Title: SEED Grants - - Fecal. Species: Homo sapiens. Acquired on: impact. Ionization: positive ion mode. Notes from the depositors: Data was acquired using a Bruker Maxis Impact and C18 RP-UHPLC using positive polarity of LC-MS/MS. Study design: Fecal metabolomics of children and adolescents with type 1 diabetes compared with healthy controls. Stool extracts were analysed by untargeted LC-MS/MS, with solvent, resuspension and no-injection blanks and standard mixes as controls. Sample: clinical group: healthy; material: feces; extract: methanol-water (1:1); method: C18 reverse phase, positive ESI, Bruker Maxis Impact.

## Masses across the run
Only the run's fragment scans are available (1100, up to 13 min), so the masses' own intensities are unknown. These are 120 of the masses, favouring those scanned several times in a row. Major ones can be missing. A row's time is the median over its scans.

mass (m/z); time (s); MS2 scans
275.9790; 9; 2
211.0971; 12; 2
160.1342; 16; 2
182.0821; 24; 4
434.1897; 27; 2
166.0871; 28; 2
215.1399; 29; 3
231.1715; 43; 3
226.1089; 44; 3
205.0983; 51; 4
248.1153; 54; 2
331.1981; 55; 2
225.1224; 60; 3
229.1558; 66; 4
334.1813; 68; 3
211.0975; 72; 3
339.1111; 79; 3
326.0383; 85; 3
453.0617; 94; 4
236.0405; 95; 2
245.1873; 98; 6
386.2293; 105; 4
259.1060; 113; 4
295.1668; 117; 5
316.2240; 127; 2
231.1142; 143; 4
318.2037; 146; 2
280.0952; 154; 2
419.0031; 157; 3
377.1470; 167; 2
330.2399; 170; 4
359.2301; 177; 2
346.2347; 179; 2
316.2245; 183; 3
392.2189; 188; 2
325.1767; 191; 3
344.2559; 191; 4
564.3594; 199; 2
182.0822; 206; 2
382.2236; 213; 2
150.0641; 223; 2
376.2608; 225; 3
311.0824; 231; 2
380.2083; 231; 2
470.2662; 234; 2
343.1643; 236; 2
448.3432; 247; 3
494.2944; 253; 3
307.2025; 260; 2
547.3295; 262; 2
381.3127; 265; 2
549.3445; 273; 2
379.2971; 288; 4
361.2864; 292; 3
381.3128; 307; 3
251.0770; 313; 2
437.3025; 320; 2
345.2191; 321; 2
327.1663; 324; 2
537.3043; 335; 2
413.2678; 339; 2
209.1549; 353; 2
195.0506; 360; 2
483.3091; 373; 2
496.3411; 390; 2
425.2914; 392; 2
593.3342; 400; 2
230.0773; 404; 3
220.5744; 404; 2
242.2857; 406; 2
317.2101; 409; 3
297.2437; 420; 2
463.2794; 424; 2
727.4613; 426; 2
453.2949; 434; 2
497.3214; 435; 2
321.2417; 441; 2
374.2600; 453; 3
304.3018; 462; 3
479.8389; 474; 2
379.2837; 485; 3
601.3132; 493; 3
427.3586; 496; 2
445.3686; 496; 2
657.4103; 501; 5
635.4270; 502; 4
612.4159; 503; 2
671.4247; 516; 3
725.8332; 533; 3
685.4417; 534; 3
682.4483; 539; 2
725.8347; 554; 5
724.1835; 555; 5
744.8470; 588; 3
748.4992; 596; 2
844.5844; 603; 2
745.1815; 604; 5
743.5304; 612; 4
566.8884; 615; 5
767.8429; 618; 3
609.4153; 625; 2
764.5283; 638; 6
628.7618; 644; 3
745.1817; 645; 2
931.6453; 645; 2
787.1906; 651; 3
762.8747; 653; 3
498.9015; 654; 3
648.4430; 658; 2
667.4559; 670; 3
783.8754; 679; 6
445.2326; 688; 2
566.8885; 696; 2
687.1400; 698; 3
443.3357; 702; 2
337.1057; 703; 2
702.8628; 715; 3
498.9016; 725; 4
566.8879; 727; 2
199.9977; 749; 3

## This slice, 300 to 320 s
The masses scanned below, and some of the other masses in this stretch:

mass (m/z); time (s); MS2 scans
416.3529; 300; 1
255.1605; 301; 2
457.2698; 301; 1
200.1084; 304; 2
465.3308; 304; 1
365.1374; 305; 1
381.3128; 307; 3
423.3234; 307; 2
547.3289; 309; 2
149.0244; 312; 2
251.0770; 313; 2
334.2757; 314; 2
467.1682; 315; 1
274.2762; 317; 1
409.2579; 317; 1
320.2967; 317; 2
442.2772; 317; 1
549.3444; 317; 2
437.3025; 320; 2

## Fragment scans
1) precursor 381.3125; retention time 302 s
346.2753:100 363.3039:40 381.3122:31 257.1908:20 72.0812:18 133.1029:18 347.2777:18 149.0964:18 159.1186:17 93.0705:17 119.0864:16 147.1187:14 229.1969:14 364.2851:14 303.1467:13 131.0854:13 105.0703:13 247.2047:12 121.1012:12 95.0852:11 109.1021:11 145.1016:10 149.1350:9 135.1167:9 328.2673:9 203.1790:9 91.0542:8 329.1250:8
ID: Ion C22H41N2O3+, likely [M+H]+ of C22H40N2O3; structure open. Confidence 0.80.
Peak assignments:
  m/z 381.3122 C22H41N2O3+ precursor
  m/z 364.2851 C22H38NO3+ (loss of NH3)
  m/z 363.3039 C22H39N2O2+ (loss of H2O)
  m/z 346.2753 C22H36NO2+ (loss of H2O + NH3)
  m/z 328.2673 C22H34NO+ (loss of 2 H2O + NH3)
  m/z 247.2047 C12H27N2O3+
  m/z 203.1790 C15H23+
  m/z 159.1186 C12H15+
  m/z 149.0964 C10H13O+
  m/z 147.1187 C11H15+
  m/z 145.1016 C11H13+
  m/z 135.1167 C10H15+
  m/z 133.1029 C10H13+
  m/z 131.0854 C10H11+
  m/z 121.1012 C9H13+
  m/z 119.0864 C9H11+
  m/z 109.1021 C8H13+
  m/z 105.0703 C8H9+
  m/z 95.0852 C7H11+
  m/z 93.0705 C7H9+
  m/z 91.0542 C7H7+
  m/z 72.0812 C4H10N+
Structure candidates for C22H40N2O3 [M+H]+, most likely first:
  CCCCCC(O)C=CC1CCC(=O)C1CCCCC(=O)NCCCCN (in silico), p=13%
  not listed, p=87%

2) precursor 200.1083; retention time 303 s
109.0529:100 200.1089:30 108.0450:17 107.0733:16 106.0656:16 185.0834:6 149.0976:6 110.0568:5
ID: Ion C13H14NO+, likely [M+H]+ of C13H13NO; structure open. Confidence 0.98. Likely class: Benzene and substituted derivatives.
Peak assignments:
  m/z 200.1089 C13H14NO+ precursor
  m/z 109.0529 C6H7NO+•
  m/z 108.0450 C6H6NO+ (loss of C7H8)
  m/z 107.0733 C7H9N+•
  m/z 106.0656 C7H8N+ (loss of C6H6O)

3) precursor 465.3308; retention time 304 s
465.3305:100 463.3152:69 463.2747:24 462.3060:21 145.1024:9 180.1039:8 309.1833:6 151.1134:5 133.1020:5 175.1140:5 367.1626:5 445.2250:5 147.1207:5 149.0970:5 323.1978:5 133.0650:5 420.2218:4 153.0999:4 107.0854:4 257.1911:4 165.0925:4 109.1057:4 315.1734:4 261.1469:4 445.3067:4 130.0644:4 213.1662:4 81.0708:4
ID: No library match. Formula: undetermined. Small ions: 151.1134 C10H15O+, 145.1024 C11H13+, 133.1020 C10H13+, 81.0708 C6H9+.

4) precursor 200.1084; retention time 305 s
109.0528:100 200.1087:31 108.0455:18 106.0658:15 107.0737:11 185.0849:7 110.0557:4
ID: Ion C13H14NO+, likely [M+H]+ of C13H13NO; structure open. Confidence 0.99. Likely class: Benzene and substituted derivatives.
Peak assignments:
  m/z 200.1087 C13H14NO+ precursor
  m/z 109.0528 C6H7NO+•
  m/z 108.0455 C6H6NO+ (loss of C7H8)
  m/z 107.0737 C7H9N+•
  m/z 106.0658 C7H8N+ (loss of C6H6O)

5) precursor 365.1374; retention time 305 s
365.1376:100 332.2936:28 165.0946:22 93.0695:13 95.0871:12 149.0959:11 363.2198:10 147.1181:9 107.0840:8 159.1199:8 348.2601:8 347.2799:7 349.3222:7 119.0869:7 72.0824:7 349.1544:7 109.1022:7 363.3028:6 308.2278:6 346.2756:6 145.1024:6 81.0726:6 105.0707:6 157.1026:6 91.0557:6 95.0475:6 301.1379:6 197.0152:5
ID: Best ion formula, uncertain: C20H22NaO5+.

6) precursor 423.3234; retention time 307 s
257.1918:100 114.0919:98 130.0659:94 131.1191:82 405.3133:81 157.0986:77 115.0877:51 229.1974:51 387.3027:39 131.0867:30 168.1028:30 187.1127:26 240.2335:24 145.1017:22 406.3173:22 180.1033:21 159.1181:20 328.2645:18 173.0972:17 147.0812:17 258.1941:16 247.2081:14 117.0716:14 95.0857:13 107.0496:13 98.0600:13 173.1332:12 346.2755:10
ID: Ion C24H43N2O4+, likely [M+H]+ of C24H42N2O4; structure open. Confidence 0.85.
Peak assignments:
  m/z 405.3133 C24H41N2O3+ (loss of H2O)
  m/z 387.3027 C24H39N2O2+ (loss of 2 H2O)
  m/z 346.2755 C22H36NO2+ (loss of C2H7NO2)
  m/z 328.2645 C22H34NO+
  m/z 247.2081 C17H27O+
  m/z 240.2335 C15H30NO+
  m/z 229.1974 C17H25+
  m/z 187.1127 C13H15O+
  m/z 180.1033 C10H14NO2+
  m/z 173.1332 C13H17+
  m/z 173.0972 C12H13O+
  m/z 168.1028 C9H14NO2+
  m/z 159.1181 C12H15+
  m/z 157.0986 C7H13N2O2+
  m/z 147.0812 C10H11O+
  m/z 145.1017 C11H13+
  m/z 131.1191 C6H15N2O+
  m/z 131.0867 C10H11+
  m/z 130.0659 C9H8N+
  m/z 117.0716 C9H9+
  m/z 115.0877 C5H11N2O+
  m/z 114.0919 C6H12NO+
  m/z 107.0496 C7H7O+
  m/z 98.0600 C5H8NO+
  m/z 95.0857 C7H11+

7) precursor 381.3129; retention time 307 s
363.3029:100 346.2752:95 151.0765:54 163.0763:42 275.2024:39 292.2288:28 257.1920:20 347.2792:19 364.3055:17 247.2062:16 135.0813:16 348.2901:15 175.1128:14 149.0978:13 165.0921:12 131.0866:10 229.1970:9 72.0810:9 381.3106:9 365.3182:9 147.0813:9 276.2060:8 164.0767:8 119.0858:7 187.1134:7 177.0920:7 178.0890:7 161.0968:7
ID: Best ion formula, uncertain: C22H41N2O3+. Confidence 0.55.
Peak assignments:
  m/z 381.3106 C22H41N2O3+ precursor
  m/z 363.3029 C22H39N2O2+ (loss of H2O)
  m/z 346.2752 C22H36NO2+ (loss of H2O + NH3)
  m/z 292.2288 C18H30NO2+ (loss of C4H11NO)
  m/z 247.2062 C17H27O+
  m/z 187.1134 C13H15O+
  m/z 177.0920 C11H13O2+
  m/z 175.1128 C12H15O+
  m/z 165.0921 C10H13O2+
  m/z 163.0763 C10H11O2+
  m/z 161.0968 C11H13O+
  m/z 151.0765 C9H11O2+
  m/z 149.0978 C10H13O+
  m/z 147.0813 C10H11O+
  m/z 135.0813 C9H11O+
  m/z 131.0866 C10H11+
  m/z 119.0858 C9H11+
  m/z 72.0810 C4H10N+

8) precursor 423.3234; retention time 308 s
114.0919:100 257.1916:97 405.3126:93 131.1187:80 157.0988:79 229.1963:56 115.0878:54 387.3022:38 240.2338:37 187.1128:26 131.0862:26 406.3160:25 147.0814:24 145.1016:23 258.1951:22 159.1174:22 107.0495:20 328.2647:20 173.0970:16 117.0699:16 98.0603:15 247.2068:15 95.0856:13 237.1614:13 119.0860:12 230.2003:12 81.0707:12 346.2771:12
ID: Ion C24H43N2O4+, likely [M+H]+ of C24H42N2O4; structure open. Confidence 0.85.
Peak assignments:
  m/z 405.3126 C24H41N2O3+ (loss of H2O)
  m/z 387.3022 C24H39N2O2+ (loss of 2 H2O)
  m/z 346.2771 C22H36NO2+ (loss of C2H7NO2)
  m/z 328.2647 C22H34NO+
  m/z 247.2068 C17H27O+
  m/z 240.2338 C15H30NO+
  m/z 237.1614 C13H21N2O2+
  m/z 229.1963 C17H25+
  m/z 187.1128 C13H15O+
  m/z 173.0970 C12H13O+
  m/z 159.1174 C12H15+
  m/z 157.0988 C7H13N2O2+
  m/z 147.0814 C10H11O+
  m/z 145.1016 C11H13+
  m/z 131.1187 C6H15N2O+
  m/z 131.0862 C10H11+
  m/z 119.0860 C9H11+
  m/z 117.0699 C9H9+
  m/z 115.0878 C5H11N2O+
  m/z 114.0919 C6H12NO+
  m/z 107.0495 C7H7O+
  m/z 98.0603 C5H8NO+
  m/z 95.0856 C7H11+
  m/z 81.0707 C6H9+

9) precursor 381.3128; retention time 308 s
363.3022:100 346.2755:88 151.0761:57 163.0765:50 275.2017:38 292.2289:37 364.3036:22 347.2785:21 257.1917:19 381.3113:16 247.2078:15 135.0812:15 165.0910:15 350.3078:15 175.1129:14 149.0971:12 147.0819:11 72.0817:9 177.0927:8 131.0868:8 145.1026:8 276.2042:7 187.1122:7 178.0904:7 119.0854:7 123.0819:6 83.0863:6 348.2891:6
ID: Best ion formula, uncertain: C22H41N2O3+. Confidence 0.55.
Peak assignments:
  m/z 381.3113 C22H41N2O3+ precursor
  m/z 363.3022 C22H39N2O2+ (loss of H2O)
  m/z 346.2755 C22H36NO2+ (loss of H2O + NH3)
  m/z 292.2289 C18H30NO2+ (loss of C4H11NO)
  m/z 247.2078 C17H27O+
  m/z 187.1122 C13H15O+
  m/z 177.0927 C11H13O2+
  m/z 175.1129 C12H15O+
  m/z 165.0910 C10H13O2+
  m/z 163.0765 C10H11O2+
  m/z 151.0761 C9H11O2+
  m/z 149.0971 C10H13O+
  m/z 147.0819 C10H11O+
  m/z 145.1026 C11H13+
  m/z 135.0812 C9H11O+
  m/z 131.0868 C10H11+
  m/z 123.0819 C8H11O+
  m/z 119.0854 C9H11+
  m/z 83.0863 C6H11+
  m/z 72.0817 C4H10N+

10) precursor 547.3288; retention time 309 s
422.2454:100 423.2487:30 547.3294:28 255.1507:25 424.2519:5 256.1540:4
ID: Ion C32H43N4O4+, likely [M+H]+ of C32H42N4O4; structure open. Confidence 0.80. Likely class: Tetrapyrroles and derivatives.
Peak assignments:
  m/z 547.3294 C32H43N4O4+ precursor
  m/z 422.2454 C25H32N3O3+
  m/z 255.1507 C16H19N2O+

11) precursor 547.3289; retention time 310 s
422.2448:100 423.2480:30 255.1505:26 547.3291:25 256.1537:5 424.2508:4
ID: Ion C32H43N4O4+, likely [M+H]+ of C32H42N4O4; structure open. Confidence 0.80. Likely class: Tetrapyrroles and derivatives.
Peak assignments:
  m/z 547.3291 C32H43N4O4+ precursor
  m/z 422.2448 C25H32N3O3+
  m/z 255.1505 C16H19N2O+

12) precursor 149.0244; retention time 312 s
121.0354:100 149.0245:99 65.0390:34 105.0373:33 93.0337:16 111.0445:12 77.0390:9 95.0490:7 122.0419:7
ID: Ion formula C8H5O3+; adduct and structure open.

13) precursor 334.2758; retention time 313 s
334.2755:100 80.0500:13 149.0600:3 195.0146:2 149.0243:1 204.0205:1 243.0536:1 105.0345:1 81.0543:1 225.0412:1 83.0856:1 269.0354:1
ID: Tentatively 16-pyridin-1-ium-1-ylhexadecanoic acid, O=C(O)CCCCCCCCCCCCCCC[n+]1ccccc1 or a related isomer (C21H36NO2, [M]+). Confidence 0.68.
Peak assignments:
  m/z 334.2755 C21H36NO2+ precursor
  m/z 149.0600 C9H9O2+
  m/z 105.0345 C7H5O+
  m/z 83.0856 C6H11+
  m/z 80.0500 C5H6N+

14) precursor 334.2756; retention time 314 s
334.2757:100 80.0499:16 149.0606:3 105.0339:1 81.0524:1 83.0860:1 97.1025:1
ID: [M]+ of C21H36NO2; probably 16-pyridin-1-ium-1-ylhexadecanoic acid, O=C(O)CCCCCCCCCCCCCCC[n+]1ccccc1 or a near isomer. Confidence 0.71.
Peak assignments:
  m/z 334.2757 C21H36NO2+ precursor
  m/z 149.0606 C9H9O2+
  m/z 105.0339 C7H5O+
  m/z 97.1025 C7H13+
  m/z 83.0860 C6H11+
  m/z 80.0499 C5H6N+

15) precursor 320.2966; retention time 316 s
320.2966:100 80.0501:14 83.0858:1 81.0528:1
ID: Ion C21H38NO+, likely [M]+ of C21H38NO; structure open. Confidence 0.85.
Peak assignments:
  m/z 320.2966 C21H38NO+ precursor
  m/z 83.0858 C6H11+
  m/z 80.0501 C5H6N+
Structure candidates for C21H38NO [M]+, most likely first:
  16-pyridin-1-ium-1-ylhexadecan-1-ol, OCCCCCCCCCCCCCCCC[n+]1ccccc1, p=16%
  not listed, p=84%

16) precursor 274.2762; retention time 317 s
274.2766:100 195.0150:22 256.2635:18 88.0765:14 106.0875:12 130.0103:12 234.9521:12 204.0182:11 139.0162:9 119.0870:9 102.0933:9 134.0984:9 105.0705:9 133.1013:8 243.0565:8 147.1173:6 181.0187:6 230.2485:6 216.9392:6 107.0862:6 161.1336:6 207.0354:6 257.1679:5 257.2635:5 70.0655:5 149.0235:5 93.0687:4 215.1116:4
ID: Best ion formula, uncertain: C16H36NO2+.

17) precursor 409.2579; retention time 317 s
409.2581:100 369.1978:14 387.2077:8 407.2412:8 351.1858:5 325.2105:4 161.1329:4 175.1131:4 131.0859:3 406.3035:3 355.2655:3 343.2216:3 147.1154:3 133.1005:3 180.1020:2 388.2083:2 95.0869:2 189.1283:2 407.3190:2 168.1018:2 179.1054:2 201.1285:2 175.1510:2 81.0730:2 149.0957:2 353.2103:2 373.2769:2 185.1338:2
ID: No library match. Formula: undetermined. Small ions: 161.1329 C12H17+, 131.0859 C10H11+, 95.0869 C7H11+.

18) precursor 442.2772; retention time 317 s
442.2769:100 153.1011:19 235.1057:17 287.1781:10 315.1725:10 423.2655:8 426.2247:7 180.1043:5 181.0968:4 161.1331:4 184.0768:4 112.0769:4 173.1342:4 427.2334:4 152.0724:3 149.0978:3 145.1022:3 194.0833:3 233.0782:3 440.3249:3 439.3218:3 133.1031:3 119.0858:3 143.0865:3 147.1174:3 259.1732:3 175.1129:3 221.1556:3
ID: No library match. Formula: undetermined. Small ions: 173.1342 C13H17+, 161.1331 C12H17+, 152.0724 C8H10NO2+, 149.0978 C10H13O+, 147.1174 C11H15+, 145.1022 C11H13+, 143.0865 C11H11+, 119.0858 C9H11+, 112.0769 C6H10NO+.

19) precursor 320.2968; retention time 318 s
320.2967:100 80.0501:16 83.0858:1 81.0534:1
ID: Ion C21H38NO+, likely [M]+ of C21H38NO; structure open. Confidence 0.84. Likely class: Pyridines and derivatives.
Peak assignments:
  m/z 320.2967 C21H38NO+ precursor
  m/z 83.0858 C6H11+
  m/z 80.0501 C5H6N+
Structure candidates for C21H38NO [M]+, most likely first:
  16-pyridin-1-ium-1-ylhexadecan-1-ol, OCCCCCCCCCCCCCCCC[n+]1ccccc1, p=16%
  not listed, p=84%

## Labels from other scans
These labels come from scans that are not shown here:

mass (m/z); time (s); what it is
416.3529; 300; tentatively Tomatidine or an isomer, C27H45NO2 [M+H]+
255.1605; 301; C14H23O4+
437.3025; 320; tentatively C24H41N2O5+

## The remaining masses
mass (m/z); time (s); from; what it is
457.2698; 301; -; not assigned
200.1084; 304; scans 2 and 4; probably C13H13NO [M+H]+
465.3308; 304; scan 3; not assigned
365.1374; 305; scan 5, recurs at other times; tentatively C20H22NaO5+ (perhaps background, or a peak's tail)
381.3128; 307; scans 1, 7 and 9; probably C22H40N2O3 [M+H]+
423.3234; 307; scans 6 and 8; probably C24H42N2O4 [M+H]+
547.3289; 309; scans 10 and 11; probably C32H42N4O4 [M+H]+
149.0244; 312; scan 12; probably C8H5O3+
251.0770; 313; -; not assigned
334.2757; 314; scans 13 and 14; likely 16-pyridin-1-ium-1-ylhexadecanoic acid or an isomer, C21H36NO2 [M]+
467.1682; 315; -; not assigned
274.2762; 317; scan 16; tentatively C16H36NO2+
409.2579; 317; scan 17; not assigned
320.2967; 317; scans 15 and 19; probably C21H38NO [M]+
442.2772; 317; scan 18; not assigned
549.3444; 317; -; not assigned